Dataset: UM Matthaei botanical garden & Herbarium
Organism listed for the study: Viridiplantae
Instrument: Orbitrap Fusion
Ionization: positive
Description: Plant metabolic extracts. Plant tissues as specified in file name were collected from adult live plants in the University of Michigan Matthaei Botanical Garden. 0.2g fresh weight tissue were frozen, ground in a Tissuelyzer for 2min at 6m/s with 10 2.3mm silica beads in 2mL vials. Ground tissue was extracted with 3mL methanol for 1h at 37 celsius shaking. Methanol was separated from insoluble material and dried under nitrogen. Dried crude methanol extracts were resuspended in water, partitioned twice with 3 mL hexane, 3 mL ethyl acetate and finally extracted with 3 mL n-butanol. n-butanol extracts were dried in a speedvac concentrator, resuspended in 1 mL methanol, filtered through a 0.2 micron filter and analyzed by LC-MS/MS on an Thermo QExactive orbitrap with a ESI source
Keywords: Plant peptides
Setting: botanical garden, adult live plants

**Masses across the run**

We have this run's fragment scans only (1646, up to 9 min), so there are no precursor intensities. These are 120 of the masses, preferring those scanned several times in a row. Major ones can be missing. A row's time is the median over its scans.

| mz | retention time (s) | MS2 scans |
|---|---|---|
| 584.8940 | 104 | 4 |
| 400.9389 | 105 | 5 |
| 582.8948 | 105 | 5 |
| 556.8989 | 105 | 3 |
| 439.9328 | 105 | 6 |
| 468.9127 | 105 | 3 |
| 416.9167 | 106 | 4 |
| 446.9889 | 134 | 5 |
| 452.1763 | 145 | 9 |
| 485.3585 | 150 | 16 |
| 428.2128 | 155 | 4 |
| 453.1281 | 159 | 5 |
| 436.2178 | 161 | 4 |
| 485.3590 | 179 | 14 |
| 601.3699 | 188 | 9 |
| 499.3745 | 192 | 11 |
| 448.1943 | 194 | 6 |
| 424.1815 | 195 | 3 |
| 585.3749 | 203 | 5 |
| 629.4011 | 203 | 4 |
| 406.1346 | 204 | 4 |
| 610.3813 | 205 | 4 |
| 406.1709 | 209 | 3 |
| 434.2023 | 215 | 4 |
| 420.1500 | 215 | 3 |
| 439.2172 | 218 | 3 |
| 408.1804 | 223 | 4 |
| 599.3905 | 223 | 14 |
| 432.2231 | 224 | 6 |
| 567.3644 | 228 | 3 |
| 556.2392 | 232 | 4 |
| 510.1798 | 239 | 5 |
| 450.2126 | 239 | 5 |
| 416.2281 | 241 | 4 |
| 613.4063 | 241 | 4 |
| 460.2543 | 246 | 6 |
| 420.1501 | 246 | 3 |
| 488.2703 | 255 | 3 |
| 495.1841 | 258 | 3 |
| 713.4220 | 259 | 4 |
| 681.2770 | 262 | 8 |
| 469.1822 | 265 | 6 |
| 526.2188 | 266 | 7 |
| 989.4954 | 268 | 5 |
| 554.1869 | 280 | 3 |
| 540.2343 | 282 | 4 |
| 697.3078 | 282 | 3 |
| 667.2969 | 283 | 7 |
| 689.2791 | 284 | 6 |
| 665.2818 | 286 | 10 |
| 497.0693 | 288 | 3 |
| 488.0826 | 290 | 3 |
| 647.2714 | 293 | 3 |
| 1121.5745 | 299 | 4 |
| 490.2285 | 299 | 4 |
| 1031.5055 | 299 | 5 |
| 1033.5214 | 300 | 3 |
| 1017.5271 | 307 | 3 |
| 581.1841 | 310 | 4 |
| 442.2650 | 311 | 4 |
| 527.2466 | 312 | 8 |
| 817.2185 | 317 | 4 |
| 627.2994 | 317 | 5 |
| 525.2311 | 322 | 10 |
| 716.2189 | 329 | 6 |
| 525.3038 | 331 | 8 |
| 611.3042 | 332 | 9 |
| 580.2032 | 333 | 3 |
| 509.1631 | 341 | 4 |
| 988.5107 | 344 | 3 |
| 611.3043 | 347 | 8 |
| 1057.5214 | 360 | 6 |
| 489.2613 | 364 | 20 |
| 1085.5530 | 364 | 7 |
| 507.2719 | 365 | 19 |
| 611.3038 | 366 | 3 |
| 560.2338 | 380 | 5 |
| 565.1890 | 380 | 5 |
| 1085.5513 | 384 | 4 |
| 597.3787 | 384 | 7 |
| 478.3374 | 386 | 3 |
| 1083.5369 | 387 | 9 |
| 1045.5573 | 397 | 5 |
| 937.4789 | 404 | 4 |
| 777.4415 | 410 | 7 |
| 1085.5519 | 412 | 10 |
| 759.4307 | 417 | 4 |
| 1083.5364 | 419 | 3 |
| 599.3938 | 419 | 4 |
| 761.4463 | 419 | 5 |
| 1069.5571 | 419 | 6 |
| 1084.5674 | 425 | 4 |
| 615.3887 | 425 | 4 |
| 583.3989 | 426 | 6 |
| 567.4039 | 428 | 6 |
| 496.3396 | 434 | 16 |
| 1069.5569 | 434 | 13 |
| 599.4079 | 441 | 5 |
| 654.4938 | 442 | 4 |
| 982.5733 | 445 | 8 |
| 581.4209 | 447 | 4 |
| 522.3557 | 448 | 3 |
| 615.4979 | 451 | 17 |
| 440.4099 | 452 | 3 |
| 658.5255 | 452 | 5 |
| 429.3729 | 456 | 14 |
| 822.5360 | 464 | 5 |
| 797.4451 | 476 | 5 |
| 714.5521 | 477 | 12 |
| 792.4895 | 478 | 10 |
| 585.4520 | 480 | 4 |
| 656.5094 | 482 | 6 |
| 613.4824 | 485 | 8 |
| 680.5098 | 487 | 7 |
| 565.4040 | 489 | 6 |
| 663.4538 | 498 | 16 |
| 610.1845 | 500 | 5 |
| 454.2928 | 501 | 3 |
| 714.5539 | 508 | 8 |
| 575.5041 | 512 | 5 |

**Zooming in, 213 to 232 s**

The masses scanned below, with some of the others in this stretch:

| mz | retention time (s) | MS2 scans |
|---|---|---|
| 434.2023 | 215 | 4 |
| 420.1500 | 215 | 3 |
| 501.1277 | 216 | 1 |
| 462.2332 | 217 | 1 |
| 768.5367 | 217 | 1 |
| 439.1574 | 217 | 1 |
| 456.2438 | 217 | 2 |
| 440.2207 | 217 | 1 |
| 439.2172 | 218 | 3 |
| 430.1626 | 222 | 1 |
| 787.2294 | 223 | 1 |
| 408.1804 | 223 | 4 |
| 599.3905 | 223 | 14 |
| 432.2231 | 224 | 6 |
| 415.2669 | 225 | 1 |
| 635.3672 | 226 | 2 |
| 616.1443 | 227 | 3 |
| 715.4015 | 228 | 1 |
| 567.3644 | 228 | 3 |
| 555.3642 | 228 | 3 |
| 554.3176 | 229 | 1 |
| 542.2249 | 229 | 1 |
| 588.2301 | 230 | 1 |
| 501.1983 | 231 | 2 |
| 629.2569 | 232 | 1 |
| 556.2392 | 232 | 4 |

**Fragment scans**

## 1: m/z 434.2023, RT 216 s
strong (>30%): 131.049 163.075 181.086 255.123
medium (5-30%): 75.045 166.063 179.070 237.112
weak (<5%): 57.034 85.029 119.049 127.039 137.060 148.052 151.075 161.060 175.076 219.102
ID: Tentatively COc1cc(C=CCO)ccc1OC(CO)COC1OC(CO)C(O)C(O)C1O or a related isomer (C19H28O10, [M+NH4]+). Confidence 0.52.
Peak assignments: 255.123: C13H19O5+; 237.112: C13H17O4+; 181.086: C10H13O3+; 179.070: C10H11O3+; 163.075: C10H11O2+; 161.060: C10H9O2+; 151.075: C9H11O2+; 137.060: C8H9O2+; 131.049: C9H7O+; 85.029: C4H5O2+; 75.045: C3H7O2+; 57.034: C3H5O+
Candidates for C19H28O10 [M+NH4]+, with the chance of each: 28% COc1cc(C=CCO)ccc1OC(CO)COC1OC(CO)C(O)C(O)C1O; 13% COc1cc(C=CCOC(CO)COC2OC(CO)C(O)C(O)C2O)ccc1O; 59% something else

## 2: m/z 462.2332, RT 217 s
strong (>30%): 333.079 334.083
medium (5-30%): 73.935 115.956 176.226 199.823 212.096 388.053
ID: The ion is C21H36NO10+. This scan alone may not settle the call.

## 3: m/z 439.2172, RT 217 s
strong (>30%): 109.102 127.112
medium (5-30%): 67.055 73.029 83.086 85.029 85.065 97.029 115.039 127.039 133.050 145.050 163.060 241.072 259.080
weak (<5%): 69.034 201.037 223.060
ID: C19H35O11+; most likely C19H34O11 as [M+H]+. No structure assigned. Confidence 0.72. Class: Fatty Acyls.
Peak assignments: 241.072: C11H13O6+; 163.060: C6H11O5+; 145.050: C6H9O4+; 133.050: C5H9O4+; 127.112: C8H15O+; 127.039: C6H7O3+; 115.039: C5H7O3+; 109.102: C8H13+; 97.029: C5H5O2+; 85.065: C5H9O+; 85.029: C4H5O2+; 83.086: C6H11+; 73.029: C3H5O2+; 67.055: C5H7+

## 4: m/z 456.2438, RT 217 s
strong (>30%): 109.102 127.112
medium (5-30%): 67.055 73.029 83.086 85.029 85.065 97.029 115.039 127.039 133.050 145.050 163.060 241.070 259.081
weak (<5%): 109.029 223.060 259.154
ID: Comes out with scan 3, and the two masses fit one molecule, C19H34O11, as [M+H]+ there and [M+NH4]+ here. That would make the ion C19H38NO11+.
Peak assignments: 259.154: C13H23O5+; 241.070: C11H13O6+; 163.060: C6H11O5+; 145.050: C6H9O4+; 133.050: C5H9O4+; 127.112: C8H15O+; 127.039: C6H7O3+; 115.039: C5H7O3+; 109.102: C8H13+; 97.029: C5H5O2+; 85.029: C4H5O2+; 83.086: C6H11+; 67.055: C5H7+

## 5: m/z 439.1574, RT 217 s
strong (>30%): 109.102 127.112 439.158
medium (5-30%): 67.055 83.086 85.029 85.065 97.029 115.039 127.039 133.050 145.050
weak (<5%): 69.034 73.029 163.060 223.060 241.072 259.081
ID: Comes out with scan 1, and together they fit one molecule, C19H28O10, as [M+NH4]+ there and [M+Na]+ here. Tentatively COc1cc(C=CCO)ccc1OC(CO)COC1OC(CO)C(O)C(O)C1O or a related isomer (C19H28O10, [M+Na]+). This ion alone may not settle the call. Confidence 0.52.
Peak assignments: 439.158: C19H28NaO10+ precursor; 259.081: C11H15O7+; 163.060: C6H11O5+; 145.050: C6H9O4+; 133.050: C5H9O4+; 127.112: C8H15O+; 127.039: C6H7O3+; 115.039: C5H7O3+; 109.102: C8H13+; 97.029: C5H5O2+; 85.065: C5H9O+; 85.029: C4H5O2+; 83.086: C6H11+; 73.029: C3H5O2+; 69.034: C4H5O+; 67.055: C5H7+

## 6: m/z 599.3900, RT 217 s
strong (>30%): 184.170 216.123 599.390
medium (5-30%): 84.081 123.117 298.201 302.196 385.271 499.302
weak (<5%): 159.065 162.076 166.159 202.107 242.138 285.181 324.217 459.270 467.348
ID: Tentative formulas, best first: C31H55N2O9+, score 0.58. Assuming C31H55N2O9+: assigned product ions: 499.302 C25H43N2O8+, 459.270 C22H39N2O8+, 385.271 C20H37N2O5+, 302.196 C15H28NO5+, 298.201 C16H28NO4+, 242.138 C12H20NO4+, 216.123 C10H18NO4+, 202.107 C9H16NO4+, 184.170 C11H22NO+, 166.159 C11H20N+, 159.065 C7H11O4+, 123.117 C9H15+, 84.081 C5H10N+.

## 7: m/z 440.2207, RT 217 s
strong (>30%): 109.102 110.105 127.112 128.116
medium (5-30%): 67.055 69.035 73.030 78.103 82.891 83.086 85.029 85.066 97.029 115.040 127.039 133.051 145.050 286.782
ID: The ion is C19H35O11+. Confidence 0.93. Class: Fatty Acyls. What was isolated is the M+1 isotope of that ion.

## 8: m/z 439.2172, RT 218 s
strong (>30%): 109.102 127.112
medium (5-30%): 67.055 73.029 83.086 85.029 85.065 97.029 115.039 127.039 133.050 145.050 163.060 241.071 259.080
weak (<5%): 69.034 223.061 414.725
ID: C19H35O11+; most likely C19H34O11 as [M+H]+. No structure assigned. Confidence 0.72. Class: Fatty Acyls.
Peak assignments: 241.071: C11H13O6+; 163.060: C6H11O5+; 145.050: C6H9O4+; 133.050: C5H9O4+; 127.112: C8H15O+; 127.039: C6H7O3+; 115.039: C5H7O3+; 109.102: C8H13+; 97.029: C5H5O2+; 85.065: C5H9O+; 85.029: C4H5O2+; 83.086: C6H11+; 73.029: C3H5O2+; 69.034: C4H5O+; 67.055: C5H7+

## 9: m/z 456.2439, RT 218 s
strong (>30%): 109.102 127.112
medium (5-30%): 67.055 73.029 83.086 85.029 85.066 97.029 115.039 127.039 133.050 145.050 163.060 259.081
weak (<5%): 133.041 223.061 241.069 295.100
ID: Comes out with scan 3, and together they fit one molecule, C19H34O11, as [M+H]+ there and [M+NH4]+ here. That would make the ion C19H38NO11+.
Peak assignments: 163.060: C6H11O5+; 145.050: C6H9O4+; 133.050: C5H9O4+; 127.112: C8H15O+; 127.039: C6H7O3+; 115.039: C5H7O3+; 109.102: C8H13+; 97.029: C5H5O2+; 85.066: C5H9O+; 85.029: C4H5O2+; 83.086: C6H11+; 73.029: C3H5O2+; 67.055: C5H7+

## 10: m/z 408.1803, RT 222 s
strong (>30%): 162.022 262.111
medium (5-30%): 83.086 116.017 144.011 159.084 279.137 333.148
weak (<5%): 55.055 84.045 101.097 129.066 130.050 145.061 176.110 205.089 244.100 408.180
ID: C16H30N3O7S+; most likely C16H29N3O7S as [M+H]+. No structure assigned. Confidence 1.00. Class: Carboxylic acids and derivatives.
Peak assignments: 408.180: C16H30N3O7S+ precursor; 333.148: C14H25N2O5S+; 279.137: C11H23N2O4S+; 262.111: C11H20NO4S+; 162.022: C5H8NO3S+; 159.084: C8H15OS+; 144.011: C5H6NO2S+; 116.017: C4H6NOS+; 83.086: C6H11+

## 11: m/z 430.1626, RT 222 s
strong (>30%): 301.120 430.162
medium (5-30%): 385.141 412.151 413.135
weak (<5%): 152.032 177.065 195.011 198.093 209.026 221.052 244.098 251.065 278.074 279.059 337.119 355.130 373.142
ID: Elutes with scan 10, and together they fit one molecule, C16H29N3O7S, as [M+H]+ there and [M+Na]+ here. The ion is then C16H29N3NaO7S+.
Peak assignments: 430.162: C16H29N3NaO7S+ precursor; 413.135: C16H26N2NaO7S+; 412.151: C16H27N3NaO6S+; 385.141: C15H26N2NaO6S+; 355.130: C14H24N2NaO5S+; 337.119: C14H22N2NaO4S+; 301.120: C11H22N2NaO4S+; 251.065: C9H12N2NaO5+; 198.093: C8H17NNaOS+; 177.065: C7H10N2NaO2+; 152.032: C5H7NNaO3+

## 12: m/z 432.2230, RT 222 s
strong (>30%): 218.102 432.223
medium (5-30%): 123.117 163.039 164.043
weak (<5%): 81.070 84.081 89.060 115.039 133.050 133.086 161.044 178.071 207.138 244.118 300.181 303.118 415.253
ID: Ion formula probably C20H34NO9+. This spectrum alone may not be enough to confirm it. Confidence 0.59.
Peak assignments: 432.223: C20H34NO9+ precursor; 218.102: C9H16NO5+; 178.071: C6H12NO5+; 163.039: C9H7O3+; 123.117: C9H15+

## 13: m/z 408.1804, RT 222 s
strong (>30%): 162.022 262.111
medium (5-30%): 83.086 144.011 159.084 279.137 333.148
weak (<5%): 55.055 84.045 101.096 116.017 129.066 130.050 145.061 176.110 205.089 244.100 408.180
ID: C16H30N3O7S+; most likely C16H29N3O7S as [M+H]+. No structure assigned. Confidence 1.00.
Peak assignments: 408.180: C16H30N3O7S+ precursor; 333.148: C14H25N2O5S+; 279.137: C11H23N2O4S+; 262.111: C11H20NO4S+; 162.022: C5H8NO3S+; 159.084: C8H15OS+; 144.011: C5H6NO2S+; 116.017: C4H6NOS+; 83.086: C6H11+

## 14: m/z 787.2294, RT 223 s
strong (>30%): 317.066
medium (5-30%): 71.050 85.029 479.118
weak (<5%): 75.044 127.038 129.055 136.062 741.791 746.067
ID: C34H43O21+; most likely C34H42O21 as [M+H]+. No structure assigned. Confidence 0.99.
Peak assignments: 479.118: C22H23O12+; 317.066: C16H13O7+; 85.029: C4H5O2+; 71.050: C4H7O+
Candidates for C34H42O21 [M+H]+, with the chance of each: 12% COc1cc(-c2oc3cc(OC4OC(CO)C(O)C(O)C4O)cc(O)c3c(=O)c2OC2OC(COC3OC(C)C(O)C(O)C3O)C(O)C(O)C2O)ccc1O; 6% COc1cc(-c2oc3cc(OC4OC(CO)C(O)C(O)C4O)cc(O)c3c(=O)c2OC2OC(CO)C(O)C(O)C2OC2OC(C)C(O)C(O)C2O)ccc1O; 5% COc1cc(-c2oc3cc(OC4OC(COC5OC(C)C(O)C(O)C5O)C(O)C(O)C4O)cc(O)c3c(=O)c2OC2OC(CO)C(O)C(O)C2O)ccc1O; 5% COc1ccc(-c2oc3cc(OC4OC(CO)C(O)C(O)C4O)cc(O)c3c(=O)c2OC2OC(COC3OC(C)C(O)C(O)C3O)C(O)C(O)C2O)cc1O; 72% something else

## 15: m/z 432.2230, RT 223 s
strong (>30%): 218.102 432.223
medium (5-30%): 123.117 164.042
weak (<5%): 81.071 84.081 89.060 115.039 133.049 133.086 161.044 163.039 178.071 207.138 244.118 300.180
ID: Level 4: C20H34NO9+.
Peak assignments: 432.223: C20H34NO9+ precursor; 218.102: C9H16NO5+; 178.071: C6H12NO5+; 163.039: C9H7O3+; 123.117: C9H15+

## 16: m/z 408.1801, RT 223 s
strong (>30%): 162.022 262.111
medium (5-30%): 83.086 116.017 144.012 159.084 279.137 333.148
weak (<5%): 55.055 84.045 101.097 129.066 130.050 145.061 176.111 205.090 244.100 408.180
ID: C16H30N3O7S+; most likely C16H29N3O7S as [M+H]+. No structure assigned. Confidence 1.00. Class: Carboxylic acids and derivatives.
Peak assignments: 408.180: C16H30N3O7S+ precursor; 333.148: C14H25N2O5S+; 279.137: C11H23N2O4S+; 262.111: C11H20NO4S+; 162.022: C5H8NO3S+; 159.084: C8H15OS+; 144.012: C5H6NO2S+; 116.017: C4H6NOS+; 83.086: C6H11+

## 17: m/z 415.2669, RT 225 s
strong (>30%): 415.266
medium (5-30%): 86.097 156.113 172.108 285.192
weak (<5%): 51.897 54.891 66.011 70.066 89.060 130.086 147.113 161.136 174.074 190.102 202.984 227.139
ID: C18H35N6O5+; most likely C18H34N6O5 as [M+H]+. No structure assigned. Confidence 0.95. Class: Polypeptides.
Peak assignments: 415.266: C18H35N6O5+ precursor; 285.192: C13H25N4O3+; 227.139: C11H19N2O3+; 172.108: C7H14N3O2+; 156.113: C7H14N3O+; 147.113: C6H15N2O2+; 130.086: C6H12NO2+; 86.097: C5H12N+; 70.066: C4H8N+

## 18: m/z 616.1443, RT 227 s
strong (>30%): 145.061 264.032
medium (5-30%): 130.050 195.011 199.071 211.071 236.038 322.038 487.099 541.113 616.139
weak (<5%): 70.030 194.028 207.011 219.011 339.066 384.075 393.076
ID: Losses from the precursor: C2H5NO2 to 541.113. Fragments with one fitting formula: 145.061 C5H9N2O3+, 130.050 C5H8NO3+.

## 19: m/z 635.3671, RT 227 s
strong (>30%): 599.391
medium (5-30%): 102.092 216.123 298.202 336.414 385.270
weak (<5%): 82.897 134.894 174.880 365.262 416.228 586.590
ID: Losses from the precursor: HCl to 599.391. Fragments with one fitting formula: 102.092 C5H12NO+.

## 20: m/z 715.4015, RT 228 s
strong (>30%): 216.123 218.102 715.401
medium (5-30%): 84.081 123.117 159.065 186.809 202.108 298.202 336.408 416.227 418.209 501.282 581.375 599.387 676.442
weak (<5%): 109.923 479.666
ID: Fragments with one fitting formula: 123.117 C9H15+, 84.081 C5H10N+.

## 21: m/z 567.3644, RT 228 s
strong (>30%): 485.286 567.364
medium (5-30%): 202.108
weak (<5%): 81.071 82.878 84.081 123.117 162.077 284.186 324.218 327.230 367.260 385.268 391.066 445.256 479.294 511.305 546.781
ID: C30H51N2O8+; most likely C30H50N2O8 as [M+H]+. No structure assigned. Confidence 0.74.
Peak assignments: 567.364: C30H51N2O8+ precursor; 485.286: C24H41N2O8+; 445.256: C21H37N2O8+; 367.260: C20H35N2O4+; 324.218: C18H30NO4+; 284.186: C15H26NO4+; 202.108: C9H16NO4+; 123.117: C9H15+; 84.081: C5H10N+

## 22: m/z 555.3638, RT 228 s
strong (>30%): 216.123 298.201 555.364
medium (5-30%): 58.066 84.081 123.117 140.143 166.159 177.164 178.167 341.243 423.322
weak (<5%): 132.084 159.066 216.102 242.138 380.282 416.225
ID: C29H51N2O8+; most likely C29H50N2O8 as [M+H]+. No structure assigned. This scan alone may not settle the call. Confidence 0.83.
Peak assignments: 555.364: C29H51N2O8+ precursor; 423.322: C24H43N2O4+; 341.243: C18H33N2O4+; 298.201: C16H28NO4+; 216.123: C10H18NO4+; 177.164: C13H21+; 166.159: C11H20N+; 140.143: C9H18N+; 123.117: C9H15+; 84.081: C5H10N+; 58.066: C3H8N+

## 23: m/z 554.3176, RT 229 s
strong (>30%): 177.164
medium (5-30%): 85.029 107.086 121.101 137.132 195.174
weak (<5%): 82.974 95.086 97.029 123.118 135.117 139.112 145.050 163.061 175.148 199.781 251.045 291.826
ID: C25H48NO12+; most likely C25H44O12 as [M+NH4]+. No structure assigned. Confidence 0.98.
Peak assignments: 195.174: C13H23O+; 177.164: C13H21+; 145.050: C6H9O4+; 137.132: C10H17+; 135.117: C10H15+; 121.101: C9H13+; 107.086: C8H11+; 85.029: C4H5O2+

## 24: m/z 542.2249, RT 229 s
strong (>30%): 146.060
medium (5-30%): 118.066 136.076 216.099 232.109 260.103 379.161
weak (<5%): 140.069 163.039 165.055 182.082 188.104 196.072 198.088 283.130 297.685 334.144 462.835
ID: Fragments with one fitting formula: 136.076 C8H10NO+, 118.066 C8H8N+.

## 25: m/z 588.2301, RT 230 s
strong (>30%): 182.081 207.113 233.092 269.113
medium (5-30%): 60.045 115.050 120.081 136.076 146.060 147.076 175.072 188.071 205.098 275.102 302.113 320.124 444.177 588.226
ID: Fragments with one fitting formula: 147.076 C5H11N2O3+, 136.076 C8H10NO+, 120.081 C8H10N+, 115.050 C4H7N2O2+. Often a marker: 136.076 (tyrosine immonium), 120.081 (phenylalanine immonium); isomers are possible.

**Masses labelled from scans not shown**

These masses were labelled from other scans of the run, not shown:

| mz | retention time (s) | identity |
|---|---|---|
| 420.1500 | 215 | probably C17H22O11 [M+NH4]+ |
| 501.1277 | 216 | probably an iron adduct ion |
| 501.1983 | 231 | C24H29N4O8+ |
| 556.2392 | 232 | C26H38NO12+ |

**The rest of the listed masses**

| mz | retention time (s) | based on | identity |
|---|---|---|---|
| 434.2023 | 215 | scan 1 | tentatively COc1cc(C=CCO)ccc1OC(CO)COC1OC(CO)C(O)C(O)C1O or an isomer, C19H28O10 [M+NH4]+ |
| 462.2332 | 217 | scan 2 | probably C21H36NO10+ |
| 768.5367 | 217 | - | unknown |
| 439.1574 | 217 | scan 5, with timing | probably [M+Na]+ of the molecule that gives 434.2023 (tentatively COc1cc(C=CCO)ccc1OC(CO)COC1OC(CO)C(O)C(O)C1O or an isomer) |
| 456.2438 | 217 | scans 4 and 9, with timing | probably [M+NH4]+ of the molecule that gives 439.2172 (C19H34O11) |
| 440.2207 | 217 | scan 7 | perhaps an isotope peak of C19H35O11+ |
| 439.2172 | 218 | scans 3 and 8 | probably C19H34O11 [M+H]+ |
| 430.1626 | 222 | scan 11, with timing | probably [M+Na]+ of the molecule that gives 408.1804 (C16H29N3O7S) |
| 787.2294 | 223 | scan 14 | probably C34H42O21 [M+H]+ |
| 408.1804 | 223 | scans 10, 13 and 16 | probably C16H29N3O7S [M+H]+ |
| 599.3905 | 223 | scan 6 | unknown |
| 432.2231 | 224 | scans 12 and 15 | tentatively C20H34NO9+ |
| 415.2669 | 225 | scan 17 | probably C18H34N6O5 [M+H]+ |
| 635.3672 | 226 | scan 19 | unknown |
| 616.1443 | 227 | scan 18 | unknown |
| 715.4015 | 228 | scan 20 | unknown |
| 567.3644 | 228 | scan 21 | probably C30H50N2O8 [M+H]+ |
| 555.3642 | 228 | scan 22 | probably C29H50N2O8 [M+H]+ |
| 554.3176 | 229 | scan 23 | probably C25H44O12 [M+NH4]+ |
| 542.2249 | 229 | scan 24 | unknown |
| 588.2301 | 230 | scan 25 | unknown |
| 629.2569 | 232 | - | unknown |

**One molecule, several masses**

- At 215 s, 2 masses probably come from one molecule, tentatively COc1cc(C=CCO)ccc1OC(CO)COC1OC(CO)C(O)C(O)C1O or an isomer (C19H28O10): 434.2023 [M+NH4]+ and 439.1574 [M+Na]+.
- At 218 s, 2 masses probably come from one molecule, C19H34O11: 439.2172 [M+H]+ and 456.2438 [M+NH4]+.
- At 223 s, 2 masses probably come from one molecule, C16H29N3O7S: 408.1804 [M+H]+ and 430.1626 [M+Na]+.